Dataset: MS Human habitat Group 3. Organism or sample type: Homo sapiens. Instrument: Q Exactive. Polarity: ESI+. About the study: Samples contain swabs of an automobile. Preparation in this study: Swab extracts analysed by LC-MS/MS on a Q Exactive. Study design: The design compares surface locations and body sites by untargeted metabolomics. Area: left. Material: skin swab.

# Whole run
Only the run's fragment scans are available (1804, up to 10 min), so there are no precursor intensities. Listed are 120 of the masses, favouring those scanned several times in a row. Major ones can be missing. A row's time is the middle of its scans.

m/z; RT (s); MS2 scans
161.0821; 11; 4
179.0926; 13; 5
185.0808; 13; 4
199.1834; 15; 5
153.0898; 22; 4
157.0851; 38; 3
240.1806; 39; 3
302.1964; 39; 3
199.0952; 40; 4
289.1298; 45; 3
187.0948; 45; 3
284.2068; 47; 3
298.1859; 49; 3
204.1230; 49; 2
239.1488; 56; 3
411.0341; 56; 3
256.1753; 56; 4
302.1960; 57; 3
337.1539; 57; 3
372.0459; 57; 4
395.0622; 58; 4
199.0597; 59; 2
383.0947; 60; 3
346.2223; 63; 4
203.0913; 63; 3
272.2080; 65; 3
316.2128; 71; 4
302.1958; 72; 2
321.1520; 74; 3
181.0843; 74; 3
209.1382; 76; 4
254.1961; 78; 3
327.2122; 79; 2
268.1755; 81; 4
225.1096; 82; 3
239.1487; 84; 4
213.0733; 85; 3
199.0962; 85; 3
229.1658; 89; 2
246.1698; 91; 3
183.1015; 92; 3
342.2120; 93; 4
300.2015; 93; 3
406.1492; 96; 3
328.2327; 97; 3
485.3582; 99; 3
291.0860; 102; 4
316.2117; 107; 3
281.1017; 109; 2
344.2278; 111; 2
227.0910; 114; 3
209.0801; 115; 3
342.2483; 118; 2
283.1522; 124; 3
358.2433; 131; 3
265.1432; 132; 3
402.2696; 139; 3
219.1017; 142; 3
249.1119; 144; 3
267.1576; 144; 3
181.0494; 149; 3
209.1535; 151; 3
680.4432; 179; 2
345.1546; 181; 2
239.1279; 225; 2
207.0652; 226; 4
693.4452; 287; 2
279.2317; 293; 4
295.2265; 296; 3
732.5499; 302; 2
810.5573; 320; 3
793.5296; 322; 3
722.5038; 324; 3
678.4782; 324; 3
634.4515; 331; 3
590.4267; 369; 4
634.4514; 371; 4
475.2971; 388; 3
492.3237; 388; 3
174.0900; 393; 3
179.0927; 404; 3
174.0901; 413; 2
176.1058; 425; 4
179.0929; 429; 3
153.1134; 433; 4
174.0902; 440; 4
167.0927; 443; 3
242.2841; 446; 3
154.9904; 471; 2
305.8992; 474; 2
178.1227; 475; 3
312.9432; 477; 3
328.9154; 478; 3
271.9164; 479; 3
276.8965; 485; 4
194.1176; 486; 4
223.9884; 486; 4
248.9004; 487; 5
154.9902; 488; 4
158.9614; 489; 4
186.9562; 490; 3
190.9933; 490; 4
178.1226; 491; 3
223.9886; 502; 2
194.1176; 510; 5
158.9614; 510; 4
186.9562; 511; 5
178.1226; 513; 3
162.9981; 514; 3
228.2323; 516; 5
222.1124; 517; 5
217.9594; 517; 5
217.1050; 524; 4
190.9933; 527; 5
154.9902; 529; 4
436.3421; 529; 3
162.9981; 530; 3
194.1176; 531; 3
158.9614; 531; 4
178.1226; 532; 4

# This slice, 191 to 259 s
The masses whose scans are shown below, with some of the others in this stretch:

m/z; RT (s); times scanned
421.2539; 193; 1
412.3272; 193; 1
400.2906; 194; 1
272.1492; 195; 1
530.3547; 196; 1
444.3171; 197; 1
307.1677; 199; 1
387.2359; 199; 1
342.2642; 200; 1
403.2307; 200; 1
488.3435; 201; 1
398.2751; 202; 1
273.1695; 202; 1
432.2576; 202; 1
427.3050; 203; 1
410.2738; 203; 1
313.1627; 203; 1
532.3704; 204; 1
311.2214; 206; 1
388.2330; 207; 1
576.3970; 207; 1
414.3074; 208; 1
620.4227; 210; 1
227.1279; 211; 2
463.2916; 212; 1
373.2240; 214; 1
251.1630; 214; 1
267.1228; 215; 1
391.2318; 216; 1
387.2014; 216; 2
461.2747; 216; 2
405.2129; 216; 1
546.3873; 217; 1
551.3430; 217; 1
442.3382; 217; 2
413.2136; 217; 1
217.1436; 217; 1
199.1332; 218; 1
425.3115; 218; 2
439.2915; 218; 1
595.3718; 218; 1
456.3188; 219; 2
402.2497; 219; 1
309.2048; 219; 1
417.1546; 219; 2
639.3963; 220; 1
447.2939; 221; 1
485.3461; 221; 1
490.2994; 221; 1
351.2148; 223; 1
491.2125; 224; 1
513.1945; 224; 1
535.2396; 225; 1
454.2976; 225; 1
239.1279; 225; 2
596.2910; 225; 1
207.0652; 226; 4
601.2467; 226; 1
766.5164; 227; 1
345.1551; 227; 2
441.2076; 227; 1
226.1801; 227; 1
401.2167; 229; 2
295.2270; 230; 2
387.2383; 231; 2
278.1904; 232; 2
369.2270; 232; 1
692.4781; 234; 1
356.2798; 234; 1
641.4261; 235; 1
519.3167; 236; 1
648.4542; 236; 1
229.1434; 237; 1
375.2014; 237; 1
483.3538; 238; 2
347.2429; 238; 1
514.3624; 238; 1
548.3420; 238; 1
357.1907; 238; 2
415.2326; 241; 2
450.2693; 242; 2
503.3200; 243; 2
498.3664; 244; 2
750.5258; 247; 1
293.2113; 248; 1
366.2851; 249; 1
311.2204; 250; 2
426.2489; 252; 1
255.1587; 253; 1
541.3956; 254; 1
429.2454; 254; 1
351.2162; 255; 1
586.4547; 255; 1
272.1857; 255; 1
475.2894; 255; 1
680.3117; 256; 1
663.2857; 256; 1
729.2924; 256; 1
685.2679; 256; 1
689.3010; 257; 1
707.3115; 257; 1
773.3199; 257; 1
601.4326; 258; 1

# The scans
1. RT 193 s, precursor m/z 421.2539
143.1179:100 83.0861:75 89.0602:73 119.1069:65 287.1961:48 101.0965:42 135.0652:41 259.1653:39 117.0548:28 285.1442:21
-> C19H37N2O8+ fits the precursor's mass; [M+H]+ of C19H36N2O8. Structure not assigned.
Peaks:
83.0861: C6H11+
89.0602: C4H9O2+
101.0965: C6H13O+
117.0548: C5H9O3+
119.1069: C6H15O2+
135.0652: C5H11O4+
143.1179: C7H15N2O+
259.1653: C12H23N2O4+
287.1961: C14H27N2O4+

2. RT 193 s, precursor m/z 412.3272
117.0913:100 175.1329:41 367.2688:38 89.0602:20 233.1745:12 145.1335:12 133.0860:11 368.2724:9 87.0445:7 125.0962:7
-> Tentative composition C20H46NO7+. Estimated probability 0.56.
Structure candidates for C20H42O7 [M+NH4]+, most likely first:
0.21 CCOCC(C)OCC(C)OCC(C)OCC(C)OCC(C)OCC(C)O
0.09 CCOC(C)COC(C)COC(C)COC(C)COC(C)COC(C)CO
0.70 other
Peaks:
87.0445: C4H7O2+
89.0602: C4H9O2+
117.0913: C6H13O2+
125.0962: C8H13O+
175.1329: C9H19O3+
367.2688: C18H39O7+ (loss of C2H7N)

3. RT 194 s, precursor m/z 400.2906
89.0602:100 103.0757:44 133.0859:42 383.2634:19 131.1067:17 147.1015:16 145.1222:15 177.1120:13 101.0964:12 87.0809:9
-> Likely formula C18H38O8 ([M+NH4]+, ion C18H42NO8+). Estimated probability 0.93. Class: Organooxygen compounds.
Peaks:
87.0809: C5H11O+
89.0602: C4H9O2+
101.0964: C6H13O+
103.0757: C5H11O2+
131.1067: C7H15O2+
145.1222: C8H17O2+
147.1015: C7H15O3+
383.2634: C18H39O8+ (loss of NH3)

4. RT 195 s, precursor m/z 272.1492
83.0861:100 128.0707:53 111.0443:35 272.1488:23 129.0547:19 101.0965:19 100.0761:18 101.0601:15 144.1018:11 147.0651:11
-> Tentative composition C13H22NO5+. Estimated probability 0.82.
Peaks:
83.0861: C6H11+
100.0761: C5H10NO+
101.0601: C5H9O2+
101.0965: C6H13O+
111.0443: C6H7O2+
128.0707: C6H10NO2+
129.0547: C6H9O3+
144.1018: C7H14NO2+
147.0651: C6H11O4+
272.1488: precursor

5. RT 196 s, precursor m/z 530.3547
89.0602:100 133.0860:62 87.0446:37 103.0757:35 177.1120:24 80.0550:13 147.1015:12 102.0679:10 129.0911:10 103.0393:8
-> Likely formula C24H48O11 ([M+NH4]+, ion C24H52NO11+). Estimated probability 0.93. Class: Organooxygen compounds.
Peaks:
87.0446: C4H7O2+
89.0602: C4H9O2+
103.0393: C4H7O3+
103.0757: C5H11O2+
129.0911: C7H13O2+
147.1015: C7H15O3+

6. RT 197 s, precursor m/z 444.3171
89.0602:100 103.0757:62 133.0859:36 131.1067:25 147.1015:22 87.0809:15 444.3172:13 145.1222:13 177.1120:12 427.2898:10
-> Likely formula C20H42O9 ([M+NH4]+, ion C20H46NO9+). Estimated probability 0.82. Class: Organooxygen compounds.
Peaks:
87.0809: C5H11O+
89.0602: C4H9O2+
103.0757: C5H11O2+
131.1067: C7H15O2+
145.1222: C8H17O2+
147.1015: C7H15O3+
427.2898: C20H43O9+ (loss of NH3)
444.3172: precursor

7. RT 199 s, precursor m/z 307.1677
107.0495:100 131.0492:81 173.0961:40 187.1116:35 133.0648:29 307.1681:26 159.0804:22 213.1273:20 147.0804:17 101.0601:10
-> The ion is C21H23O2+. Estimated probability 0.98.
Peaks:
101.0601: C5H9O2+
107.0495: C7H7O+
131.0492: C9H7O+
133.0648: C9H9O+
147.0804: C10H11O+
159.0804: C11H11O+
173.0961: C12H13O+
187.1116: C13H15O+
213.1273: C15H17O+ (loss of C6H6O)
307.1681: precursor

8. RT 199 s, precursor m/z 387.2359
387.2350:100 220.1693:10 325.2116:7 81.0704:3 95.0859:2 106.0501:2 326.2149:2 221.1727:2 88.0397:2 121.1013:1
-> Tentative composition C18H36NaO7+. This ion alone may not settle the call.

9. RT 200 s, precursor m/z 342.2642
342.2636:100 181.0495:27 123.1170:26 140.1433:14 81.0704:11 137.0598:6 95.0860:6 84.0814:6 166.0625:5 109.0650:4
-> Tentative composition C19H36NO4+. Estimated probability 0.58.
Peaks:
81.0704: C6H9+
84.0814: C5H10N+
95.0860: C7H11+
109.0650: C7H9O+
123.1170: C9H15+
137.0598: C8H9O2+
140.1433: C9H18N+
166.0625: C9H10O3+•
342.2636: precursor

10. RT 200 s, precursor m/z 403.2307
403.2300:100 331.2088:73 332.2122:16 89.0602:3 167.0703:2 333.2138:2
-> Likely formula C18H36O8 ([M+Na]+, ion C18H36NaO8+). Estimated probability 0.93. Class: Carboxylic acids and derivatives.
Peaks:
331.2088: C15H32NaO6+ (loss of C3H4O2)
403.2300: precursor

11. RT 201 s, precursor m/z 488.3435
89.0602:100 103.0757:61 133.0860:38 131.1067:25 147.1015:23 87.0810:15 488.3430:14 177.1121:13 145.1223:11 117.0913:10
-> Likely formula C22H46O10 ([M+NH4]+, ion C22H50NO10+). Estimated probability 0.98. Class: Organooxygen compounds.
Structure candidates for C22H46O10 [M+NH4]+, most likely first:
0.49 CCCOCCOCCOCCOCCOCCOCCOCCOCCOCCOC
0.14 COCCOCCOCCOCCOCCOCCOCCOCCOCCOC(C)C
0.37 other
Peaks:
87.0810: C5H11O+
89.0602: C4H9O2+
103.0757: C5H11O2+
117.0913: C6H13O2+
131.1067: C7H15O2+
145.1223: C8H17O2+
147.1015: C7H15O3+
488.3430: precursor

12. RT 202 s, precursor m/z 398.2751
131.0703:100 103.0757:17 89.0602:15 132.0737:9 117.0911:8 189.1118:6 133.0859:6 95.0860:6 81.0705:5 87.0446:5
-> Comes out with scan 10, and the two masses fit one molecule, C18H36O8, as [M+Na]+ there and [M+NH4]+ here. That would make the ion C18H40NO8+.
Peaks:
81.0705: C6H9+
87.0446: C4H7O2+
89.0602: C4H9O2+
95.0860: C7H11+
103.0757: C5H11O2+
117.0911: C6H13O2+
131.0703: C6H11O3+
189.1118: C9H17O4+

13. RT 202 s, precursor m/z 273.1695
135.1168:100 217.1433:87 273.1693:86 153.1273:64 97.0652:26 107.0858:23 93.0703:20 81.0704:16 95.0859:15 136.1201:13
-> Likely formula C14H24O5 ([M+H]+, ion C14H25O5+). Estimated probability 0.86.
Peaks:
81.0704: C6H9+
93.0703: C7H9+
95.0859: C7H11+
97.0652: C6H9O+
107.0858: C8H11+
135.1168: C10H15+
153.1273: C10H17O+
217.1433: C11H21O4+ (loss of C3H4O)
273.1693: precursor

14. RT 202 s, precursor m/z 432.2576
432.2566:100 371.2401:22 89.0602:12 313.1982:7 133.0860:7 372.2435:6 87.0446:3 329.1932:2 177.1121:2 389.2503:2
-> Low-mass fragments fit 89.0602 C4H9O2+, 87.0446 C4H7O2+. Often a marker: 89.0602 (polyethylene glycol unit); isomers are possible.

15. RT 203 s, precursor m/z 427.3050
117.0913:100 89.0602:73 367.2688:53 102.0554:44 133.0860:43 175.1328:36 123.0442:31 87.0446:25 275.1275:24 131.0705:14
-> Low-mass fragments fit 131.0705 C6H11O3+, 123.0442 C7H7O2+, 117.0913 C6H13O2+, 102.0554 C4H8NO2+, 89.0602 C4H9O2+, 87.0446 C4H7O2+. Often a marker: 89.0602 (polyethylene glycol unit); isomers are possible.

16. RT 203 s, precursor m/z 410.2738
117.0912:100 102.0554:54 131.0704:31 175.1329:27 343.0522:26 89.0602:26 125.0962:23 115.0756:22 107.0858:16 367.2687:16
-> Tentative composition C19H40NO8+. The call may need more than this one scan. Estimated probability 0.52.
Peaks:
89.0602: C4H9O2+
107.0858: C8H11+
115.0756: C6H11O2+
117.0912: C6H13O2+
125.0962: C8H13O+
131.0704: C6H11O3+
175.1329: C9H19O3+
367.2687: C18H39O7+ (loss of HNCO)

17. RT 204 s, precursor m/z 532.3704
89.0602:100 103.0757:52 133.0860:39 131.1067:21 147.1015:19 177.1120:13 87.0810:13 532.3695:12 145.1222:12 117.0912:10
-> Likely formula C24H50O11 ([M+NH4]+, ion C24H54NO11+). Estimated probability 0.97. Class: Organooxygen compounds.
Peaks:
87.0810: C5H11O+
89.0602: C4H9O2+
103.0757: C5H11O2+
117.0912: C6H13O2+
131.1067: C7H15O2+
145.1222: C8H17O2+
147.1015: C7H15O3+
532.3695: precursor

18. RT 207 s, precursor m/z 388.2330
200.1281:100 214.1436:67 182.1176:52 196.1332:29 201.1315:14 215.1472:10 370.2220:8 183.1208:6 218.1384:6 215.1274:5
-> Best formula C19H33NO7 as [M+H]+; not identified further.
Peaks:
182.1176: C10H16NO2+
196.1332: C11H18NO2+
200.1281: C10H18NO3+
214.1436: C11H20NO3+
215.1274: C11H19O4+
218.1384: C10H20NO4+
370.2220: C19H32NO6+ (loss of H2O)

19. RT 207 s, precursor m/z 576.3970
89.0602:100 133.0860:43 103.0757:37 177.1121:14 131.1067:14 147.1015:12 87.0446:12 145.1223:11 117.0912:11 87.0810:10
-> Likely formula C26H54O12 ([M+NH4]+, ion C26H58NO12+). Estimated probability 0.92. Class: Organooxygen compounds.
Structure candidates for C26H54O12 [M+NH4]+, most likely first:
0.21 COCCOCCOCCOCCOCCOCCOCCOCCOCCOCCOCCOC(C)C
0.09 CCCOCCOCCOCCOCCOCCOCCOCCOCCOCCOCCOCCOC
0.04 CCCOCCOCCOCCOCC(COCCOCCOCCOC)OCCOCCOCCOC
0.66 other
Peaks:
87.0446: C4H7O2+
87.0810: C5H11O+
89.0602: C4H9O2+
103.0757: C5H11O2+
117.0912: C6H13O2+
131.1067: C7H15O2+
145.1223: C8H17O2+
147.1015: C7H15O3+

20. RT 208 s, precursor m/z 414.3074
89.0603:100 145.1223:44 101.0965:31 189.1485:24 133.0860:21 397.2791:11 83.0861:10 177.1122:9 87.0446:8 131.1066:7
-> Likely formula C19H40O8 ([M+NH4]+, ion C19H44NO8+). Estimated probability 0.97. Class: Organooxygen compounds.
Structure candidates for C19H40O8 [M+NH4]+, most likely first:
0.10 CCCCOCCOCCOCCOCCOCCOCCOCCOC
0.90 other
Peaks:
83.0861: C6H11+
87.0446: C4H7O2+
89.0603: C4H9O2+
101.0965: C6H13O+
131.1066: C7H15O2+
145.1223: C8H17O2+
189.1485: C10H21O3+
397.2791: C19H41O8+ (loss of NH3)

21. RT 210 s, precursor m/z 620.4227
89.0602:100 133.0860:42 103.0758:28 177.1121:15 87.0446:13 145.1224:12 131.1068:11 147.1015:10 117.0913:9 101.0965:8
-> Likely formula C28H58O13 ([M+NH4]+, ion C28H62NO13+). Estimated probability 0.92. Class: Organooxygen compounds.
Peaks:
87.0446: C4H7O2+
89.0602: C4H9O2+
101.0965: C6H13O+
103.0758: C5H11O2+
117.0913: C6H13O2+
131.1068: C7H15O2+
145.1224: C8H17O2+
147.1015: C7H15O3+

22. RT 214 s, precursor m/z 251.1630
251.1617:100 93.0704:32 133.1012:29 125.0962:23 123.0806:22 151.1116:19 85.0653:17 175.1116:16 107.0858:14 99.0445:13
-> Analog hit: Dihydroartemisinin | CC1CCC2C(C)C(O)OC3OC4(C)CCC1C32OO4 | [M+H-2H2O]+ | delta +2.0157 | +H2. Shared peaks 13, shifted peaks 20. Ion formula C15H23O3+. The scaffold is a hypothesis.
Peaks:
85.0653: C5H9O+
93.0704: C7H9+
107.0858: C8H11+
123.0806: C8H11O+
125.0962: C8H13O+
151.1116: C10H15O+
175.1116: C12H15O+ (loss of C3H8O2)
251.1617: precursor

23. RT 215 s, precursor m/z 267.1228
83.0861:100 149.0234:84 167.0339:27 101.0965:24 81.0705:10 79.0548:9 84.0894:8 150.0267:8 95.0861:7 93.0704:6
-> Likely formula C14H18O5 ([M+H]+, ion C14H19O5+). Estimated probability 0.96. Class: Benzene and substituted derivatives.
Peaks:
79.0548: C6H7+
81.0705: C6H9+
83.0861: C6H11+
93.0704: C7H9+
95.0861: C7H11+
101.0965: C6H13O+
149.0234: C8H5O3+
167.0339: C8H7O4+

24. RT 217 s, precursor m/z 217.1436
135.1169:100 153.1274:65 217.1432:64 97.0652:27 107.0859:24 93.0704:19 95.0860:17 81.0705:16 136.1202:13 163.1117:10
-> The ion is C11H21O4+. Estimated probability 1.00. Class: Fatty Acyls.
Peaks:
81.0705: C6H9+
93.0704: C7H9+
95.0860: C7H11+
97.0652: C6H9O+
107.0859: C8H11+
135.1169: C10H15+
153.1274: C10H17O+ (loss of CH2O2 + H2O)
163.1117: C11H15O+ (loss of 3 H2O)
217.1432: precursor

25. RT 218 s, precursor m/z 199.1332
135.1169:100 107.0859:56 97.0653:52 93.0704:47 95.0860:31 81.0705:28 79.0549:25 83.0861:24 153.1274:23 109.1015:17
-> The ion is C11H19O3+. Estimated probability 1.00.
Peaks:
79.0549: C6H7+
81.0705: C6H9+
83.0861: C6H11+
93.0704: C7H9+
95.0860: C7H11+
97.0653: C6H9O+
107.0859: C8H11+ (loss of C3H8O3)
109.1015: C8H13+ (loss of C3H6O3)
135.1169: C10H15+ (loss of CH2O2 + H2O)
153.1274: C10H17O+ (loss of CH2O2)

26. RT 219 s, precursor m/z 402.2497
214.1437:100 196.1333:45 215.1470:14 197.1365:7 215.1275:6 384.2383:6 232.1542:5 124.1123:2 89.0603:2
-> Likely formula C20H35NO7 ([M+H]+, ion C20H36NO7+). Estimated probability 0.91.
Structure candidates for C20H35NO7 [M+H]+, most likely first:
0.14 O=C(O)CCCCCCCC(=O)NCCOC(=O)CCCCCCCC(=O)O (in silico)
0.86 other
Peaks:
196.1333: C11H18NO2+
214.1437: C11H20NO3+
215.1275: C11H19O4+
232.1542: C11H22NO4+
384.2383: C20H34NO6+ (loss of H2O)

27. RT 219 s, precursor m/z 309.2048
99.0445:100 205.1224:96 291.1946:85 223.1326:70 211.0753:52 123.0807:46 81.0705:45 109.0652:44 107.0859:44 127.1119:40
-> The ion is C18H29O4+. Estimated probability 0.99.
Peaks:
81.0705: C6H9+
99.0445: C5H7O2+
107.0859: C8H11+
109.0652: C7H9O+
123.0807: C8H11O+
127.1119: C8H15O+
205.1224: C13H17O2+
223.1326: C13H19O3+ (loss of C5H10O)

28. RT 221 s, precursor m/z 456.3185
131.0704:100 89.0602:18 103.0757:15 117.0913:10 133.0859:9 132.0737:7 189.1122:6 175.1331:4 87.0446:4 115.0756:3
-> Likely formula C21H42O9 ([M+NH4]+, ion C21H46NO9+). Estimated probability 0.95. Class: Organooxygen compounds.
Structure candidates for C21H42O9 [M+NH4]+, most likely first:
0.19 CC(O)COC(C)COC(C)COC(C)COC(C)COC(C)COC(C)C(=O)O (in silico)
0.08 CC(O)COC(C)COC(C)COC(C)COC(C)COC(C)COCCC(=O)O
0.73 other
Peaks:
89.0602: C4H9O2+
103.0757: C5H11O2+
117.0913: C6H13O2+
131.0704: C6H11O3+
189.1122: C9H17O4+

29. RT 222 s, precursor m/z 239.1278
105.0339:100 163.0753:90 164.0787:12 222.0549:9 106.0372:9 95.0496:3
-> Likely formula C13H18O4 ([M+H]+, ion C13H19O4+). Estimated probability 0.96. Class: Benzene and substituted derivatives.
Peaks:
105.0339: C7H5O+
163.0753: C10H11O2+ (loss of C3H8O2)

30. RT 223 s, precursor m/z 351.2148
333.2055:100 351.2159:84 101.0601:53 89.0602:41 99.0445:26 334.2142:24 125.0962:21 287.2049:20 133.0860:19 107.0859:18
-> The ion is C20H31O5+. Estimated probability 1.00.
Peaks:
99.0445: C5H7O2+
101.0601: C5H9O2+
107.0859: C8H11+
125.0962: C8H13O+
333.2055: C20H29O4+ (loss of H2O)
334.2142: C20H30O4+•
351.2159: precursor

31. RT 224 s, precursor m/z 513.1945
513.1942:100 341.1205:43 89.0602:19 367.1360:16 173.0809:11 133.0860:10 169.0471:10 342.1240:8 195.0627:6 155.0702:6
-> Likely formula C22H34O12 ([M+Na]+, ion C22H34NaO12+). Estimated probability 0.93. Class: Carboxylic acids and derivatives.
Structure candidates for C22H34O12 [M+Na]+, most likely first:
0.13 O=C(O)CCCCC(=O)OCCOC(=O)CCCCC(=O)OCCOC(=O)CCCCC(=O)O (in silico)
0.87 other
Peaks:
89.0602: C4H9O2+
155.0702: C8H11O3+
169.0471: C6H10NaO4+
173.0809: C8H13O4+
195.0627: C8H12NaO4+
341.1205: C14H22NaO8+
367.1360: C16H24NaO8+
513.1942: precursor

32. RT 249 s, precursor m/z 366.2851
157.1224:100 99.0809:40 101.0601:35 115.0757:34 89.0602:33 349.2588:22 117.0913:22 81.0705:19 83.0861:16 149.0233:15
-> Likely formula C18H36O6 ([M+NH4]+, ion C18H40NO6+). Estimated probability 0.90.
Structure candidates for C18H36O6 [M+NH4]+, most likely first:
0.07 CC1COC(C)COC(C)COC(C)COC(C)COC(C)CO1
0.04 1,5,9,13,17,21-hexaoxacyclotetracosane, C1COCCCOCCCOCCCOCCCOCCCOC1
0.04 C=CCOCC(C)OCC(C)OCC(C)OCC(C)OCC(C)O
0.85 other
Peaks:
81.0705: C6H9+
83.0861: C6H11+
89.0602: C4H9O2+
99.0809: C6H11O+
101.0601: C5H9O2+
115.0757: C6H11O2+
117.0913: C6H13O2+
157.1224: C9H17O2+
349.2588: C18H37O6+ (loss of NH3)

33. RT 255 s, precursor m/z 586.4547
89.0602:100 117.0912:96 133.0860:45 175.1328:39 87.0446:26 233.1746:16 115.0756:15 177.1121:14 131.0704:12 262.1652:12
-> Likely formula C29H60O10 ([M+NH4]+, ion C29H64NO10+). Estimated probability 0.93. Class: Organooxygen compounds.
Peaks:
87.0446: C4H7O2+
89.0602: C4H9O2+
115.0756: C6H11O2+
117.0912: C6H13O2+
131.0704: C6H11O3+
175.1328: C9H19O3+
233.1746: C12H25O4+
262.1652: C12H24NO5+

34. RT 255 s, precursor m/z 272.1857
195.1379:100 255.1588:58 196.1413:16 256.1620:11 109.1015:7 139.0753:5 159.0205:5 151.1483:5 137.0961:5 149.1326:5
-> The ion is C14H26NO4+. Estimated probability 1.00.
Peaks:
109.1015: C8H13+
137.0961: C9H13O+
139.0753: C8H11O2+
149.1326: C11H17+
151.1483: C11H19+
195.1379: C12H19O2+ (loss of C2H7NO2)
255.1588: C14H23O4+ (loss of NH3)

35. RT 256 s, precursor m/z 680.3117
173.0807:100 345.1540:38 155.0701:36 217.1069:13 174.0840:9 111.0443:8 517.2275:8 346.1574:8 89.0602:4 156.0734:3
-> Likely formula C30H46O16 ([M+NH4]+, ion C30H50NO16+). Estimated probability 0.91. Class: Carboxylic acids and derivatives.
Structure candidates for C30H46O16 [M+NH4]+, most likely first:
0.19 O=C(O)CCCCC(=O)OCCOC(=O)CCCCC(=O)OCCOC(=O)CCCCC(=O)OCCOC(=O)CCCCC(=O)O (in silico)
0.81 other
Peaks:
111.0443: C6H7O2+
155.0701: C8H11O3+
173.0807: C8H13O4+
217.1069: C10H17O5+
345.1540: C16H25O8+
517.2275: C24H37O12+

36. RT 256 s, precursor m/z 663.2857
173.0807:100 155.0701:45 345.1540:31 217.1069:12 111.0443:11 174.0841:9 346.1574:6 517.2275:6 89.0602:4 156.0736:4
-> Elutes with scan 35, and together they fit one molecule, C30H46O16, as [M+NH4]+ there and [M+H]+ here. That would make the ion C30H47O16+.
Peaks:
89.0602: C4H9O2+
111.0443: C6H7O2+
155.0701: C8H11O3+
173.0807: C8H13O4+
217.1069: C10H17O5+
345.1540: C16H25O8+
517.2275: C24H37O12+

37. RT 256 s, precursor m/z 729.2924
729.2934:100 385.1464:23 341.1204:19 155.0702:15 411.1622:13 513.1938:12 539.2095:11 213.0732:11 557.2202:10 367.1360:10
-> Likely formula C32H50O17 ([M+Na]+, ion C32H50NaO17+). Estimated probability 0.94. Class: Carboxylic acids and derivatives.
Peaks:
155.0702: C8H11O3+
213.0732: C8H14NaO5+
341.1204: C14H22NaO8+
367.1360: C16H24NaO8+
385.1464: C16H26NaO9+
411.1622: C18H28NaO9+
513.1938: C22H34NaO12+
539.2095: C24H36NaO12+
557.2202: C24H38NaO13+
729.2934: precursor

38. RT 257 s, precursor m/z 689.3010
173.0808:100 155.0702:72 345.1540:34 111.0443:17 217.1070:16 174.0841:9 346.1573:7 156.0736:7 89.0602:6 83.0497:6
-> Appears at about the same time as scan 37, and together they fit one molecule, C32H50O17, as [M+Na]+ there and [M+H-H2O]+ here. That would make the ion C32H49O16+.
Peaks:
83.0497: C5H7O+
89.0602: C4H9O2+
111.0443: C6H7O2+
155.0702: C8H11O3+
173.0808: C8H13O4+
217.1070: C10H17O5+
345.1540: C16H25O8+

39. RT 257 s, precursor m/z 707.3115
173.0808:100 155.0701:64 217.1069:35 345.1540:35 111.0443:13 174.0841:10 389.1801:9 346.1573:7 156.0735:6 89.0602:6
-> Comes out with scan 37, and the two masses fit one molecule, C32H50O17, as [M+Na]+ there and [M+H]+ here. That would make the ion C32H51O17+.
Peaks:
89.0602: C4H9O2+
111.0443: C6H7O2+
155.0701: C8H11O3+
173.0808: C8H13O4+
217.1069: C10H17O5+
345.1540: C16H25O8+
389.1801: C18H29O9+

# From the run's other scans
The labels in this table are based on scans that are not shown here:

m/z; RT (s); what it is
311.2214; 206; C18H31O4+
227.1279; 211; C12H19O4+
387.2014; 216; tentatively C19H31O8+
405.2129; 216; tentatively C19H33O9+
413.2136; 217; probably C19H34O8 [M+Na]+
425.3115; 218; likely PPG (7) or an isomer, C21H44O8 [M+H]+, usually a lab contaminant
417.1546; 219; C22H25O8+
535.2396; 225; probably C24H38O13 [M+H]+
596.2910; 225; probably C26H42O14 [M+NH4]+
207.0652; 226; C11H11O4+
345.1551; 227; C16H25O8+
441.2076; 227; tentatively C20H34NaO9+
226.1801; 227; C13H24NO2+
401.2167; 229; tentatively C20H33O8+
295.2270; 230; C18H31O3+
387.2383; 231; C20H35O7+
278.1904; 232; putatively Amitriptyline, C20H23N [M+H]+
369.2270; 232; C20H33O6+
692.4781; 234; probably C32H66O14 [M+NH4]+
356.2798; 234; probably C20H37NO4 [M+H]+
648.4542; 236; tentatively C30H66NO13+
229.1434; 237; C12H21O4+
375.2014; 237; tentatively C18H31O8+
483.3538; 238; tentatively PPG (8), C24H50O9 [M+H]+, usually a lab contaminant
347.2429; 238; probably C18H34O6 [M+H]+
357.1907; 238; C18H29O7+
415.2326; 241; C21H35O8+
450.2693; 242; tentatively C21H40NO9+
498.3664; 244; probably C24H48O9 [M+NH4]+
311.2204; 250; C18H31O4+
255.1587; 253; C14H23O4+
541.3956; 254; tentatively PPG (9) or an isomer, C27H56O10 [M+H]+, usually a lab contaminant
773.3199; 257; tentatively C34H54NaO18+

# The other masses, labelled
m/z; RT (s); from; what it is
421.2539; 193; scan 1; probably C19H36N2O8 [M+H]+
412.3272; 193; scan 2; tentatively C20H46NO7+
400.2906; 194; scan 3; probably C18H38O8 [M+NH4]+, in a PEG-type series, so probably a contaminant
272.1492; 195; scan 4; tentatively C13H22NO5+
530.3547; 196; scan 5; probably C24H48O11 [M+NH4]+
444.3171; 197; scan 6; probably C20H42O9 [M+NH4]+, in a PEG-type series, so probably a contaminant
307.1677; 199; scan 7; C21H23O2+
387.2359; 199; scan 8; tentatively C18H36NaO7+
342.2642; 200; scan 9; tentatively C19H36NO4+
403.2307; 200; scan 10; probably C18H36O8 [M+Na]+
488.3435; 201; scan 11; probably C22H46O10 [M+NH4]+, in a PEG-type series, so probably a contaminant
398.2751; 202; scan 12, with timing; probably [M+NH4]+ of the molecule that gives 403.2307 (C18H36O8)
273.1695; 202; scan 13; probably C14H24O5 [M+H]+
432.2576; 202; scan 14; unknown
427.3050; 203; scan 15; unknown
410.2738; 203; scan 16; tentatively C19H40NO8+
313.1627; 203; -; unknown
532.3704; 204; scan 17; probably C24H50O11 [M+NH4]+, in a PEG-type series, so probably a contaminant
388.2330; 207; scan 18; probably C19H33NO7 [M+H]+
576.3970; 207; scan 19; probably C26H54O12 [M+NH4]+, in a PEG-type series, so probably a contaminant
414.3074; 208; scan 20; probably C19H40O8 [M+NH4]+, in a PEG-type series, so probably a contaminant
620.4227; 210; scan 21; probably C28H58O13 [M+NH4]+, in a PEG-type series, so probably a contaminant
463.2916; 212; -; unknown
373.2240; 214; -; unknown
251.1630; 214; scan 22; C15H23O3+
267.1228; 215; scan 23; probably C14H18O5 [M+H]+
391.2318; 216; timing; probably [M+H]+ of the molecule that gives 413.2136 (C19H34O8)
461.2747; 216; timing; probably [M+Na]+ of the molecule that gives 456.3188 (C21H42O9)
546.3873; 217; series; probably a PEG-type polymer or detergent, in a series with steps of C2H4O
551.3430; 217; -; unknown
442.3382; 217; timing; probably [M+NH4]+ of the molecule that gives 425.3115 (likely PPG (7) or an isomer), usually a lab contaminant
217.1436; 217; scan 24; C11H21O4+
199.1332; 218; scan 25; C11H19O3+
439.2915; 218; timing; probably [M+H]+ of the molecule that gives 456.3188 (C21H42O9)
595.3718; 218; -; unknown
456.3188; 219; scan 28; probably C21H42O9 [M+NH4]+
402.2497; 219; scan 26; probably C20H35NO7 [M+H]+
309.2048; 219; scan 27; C18H29O4+
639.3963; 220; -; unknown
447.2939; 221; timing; probably [M+Na]+ of the molecule that gives 425.3115 (likely PPG (7) or an isomer), usually a lab contaminant
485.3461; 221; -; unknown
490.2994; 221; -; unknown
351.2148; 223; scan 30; C20H31O5+
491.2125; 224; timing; probably [M+H]+ of the molecule that gives 513.1945 (C22H34O12)
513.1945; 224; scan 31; probably C22H34O12 [M+Na]+
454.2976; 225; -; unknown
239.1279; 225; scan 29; probably C13H18O4 [M+H]+
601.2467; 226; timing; probably [M+Na]+ of the molecule that gives 596.2910 (C26H42O14)
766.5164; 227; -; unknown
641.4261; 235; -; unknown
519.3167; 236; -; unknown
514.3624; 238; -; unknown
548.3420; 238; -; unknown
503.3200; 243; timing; probably [M+Na]+ of the molecule that gives 498.3664 (C24H48O9)
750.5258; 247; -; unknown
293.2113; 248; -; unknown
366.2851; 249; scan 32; probably C18H36O6 [M+NH4]+
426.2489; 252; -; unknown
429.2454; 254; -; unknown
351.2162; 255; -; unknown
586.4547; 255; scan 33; probably C29H60O10 [M+NH4]+
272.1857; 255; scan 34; C14H26NO4+
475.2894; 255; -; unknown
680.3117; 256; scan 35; probably C30H46O16 [M+NH4]+
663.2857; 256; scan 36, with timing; probably [M+H]+ of the molecule that gives 680.3117 (C30H46O16)
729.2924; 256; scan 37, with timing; probably [M+Na]+ of the molecule that gives 707.3115 (C32H50O17)
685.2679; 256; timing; probably [M+Na]+ of the molecule that gives 680.3117 (C30H46O16)
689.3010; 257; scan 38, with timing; probably [M+H-H2O]+ of the molecule that gives 707.3115 (C32H50O17)
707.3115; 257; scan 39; probably C32H50O17 [M+H]+
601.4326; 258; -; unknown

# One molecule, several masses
- At 200 s, 2 masses probably come from one molecule, C18H36O8: 403.2307 [M+Na]+ and 398.2751 [M+NH4]+.
- At 217 s, 2 masses probably come from one molecule, C19H34O8: 413.2136 [M+Na]+ and 391.2318 [M+H]+.
- At 218 s, 3 masses probably come from one molecule, likely PPG (7) or an isomer (C21H44O8), usually a lab contaminant: 425.3115 [M+H]+, 447.2939 [M+Na]+ and 442.3382 [M+NH4]+.
- At 219 s, 3 masses probably come from one molecule, C21H42O9: 456.3188 [M+NH4]+, 439.2915 [M+H]+ and 461.2747 [M+Na]+.
- At 224 s, 2 masses probably come from one molecule, C22H34O12: 513.1945 [M+Na]+ and 491.2125 [M+H]+.
- At 225 s, 2 masses probably come from one molecule, C26H42O14: 596.2910 [M+NH4]+ and 601.2467 [M+Na]+.
- At 244 s, 2 masses probably come from one molecule, C24H48O9: 498.3664 [M+NH4]+ and 503.3200 [M+Na]+.
- At 256 s, 3 masses probably come from one molecule, C30H46O16: 680.3117 [M+NH4]+, 663.2857 [M+H]+ and 685.2679 [M+Na]+.
- At 257 s, 3 masses probably come from one molecule, C32H50O17: 707.3115 [M+H]+, 729.2924 [M+Na]+ and 689.3010 [M+H-H2O]+.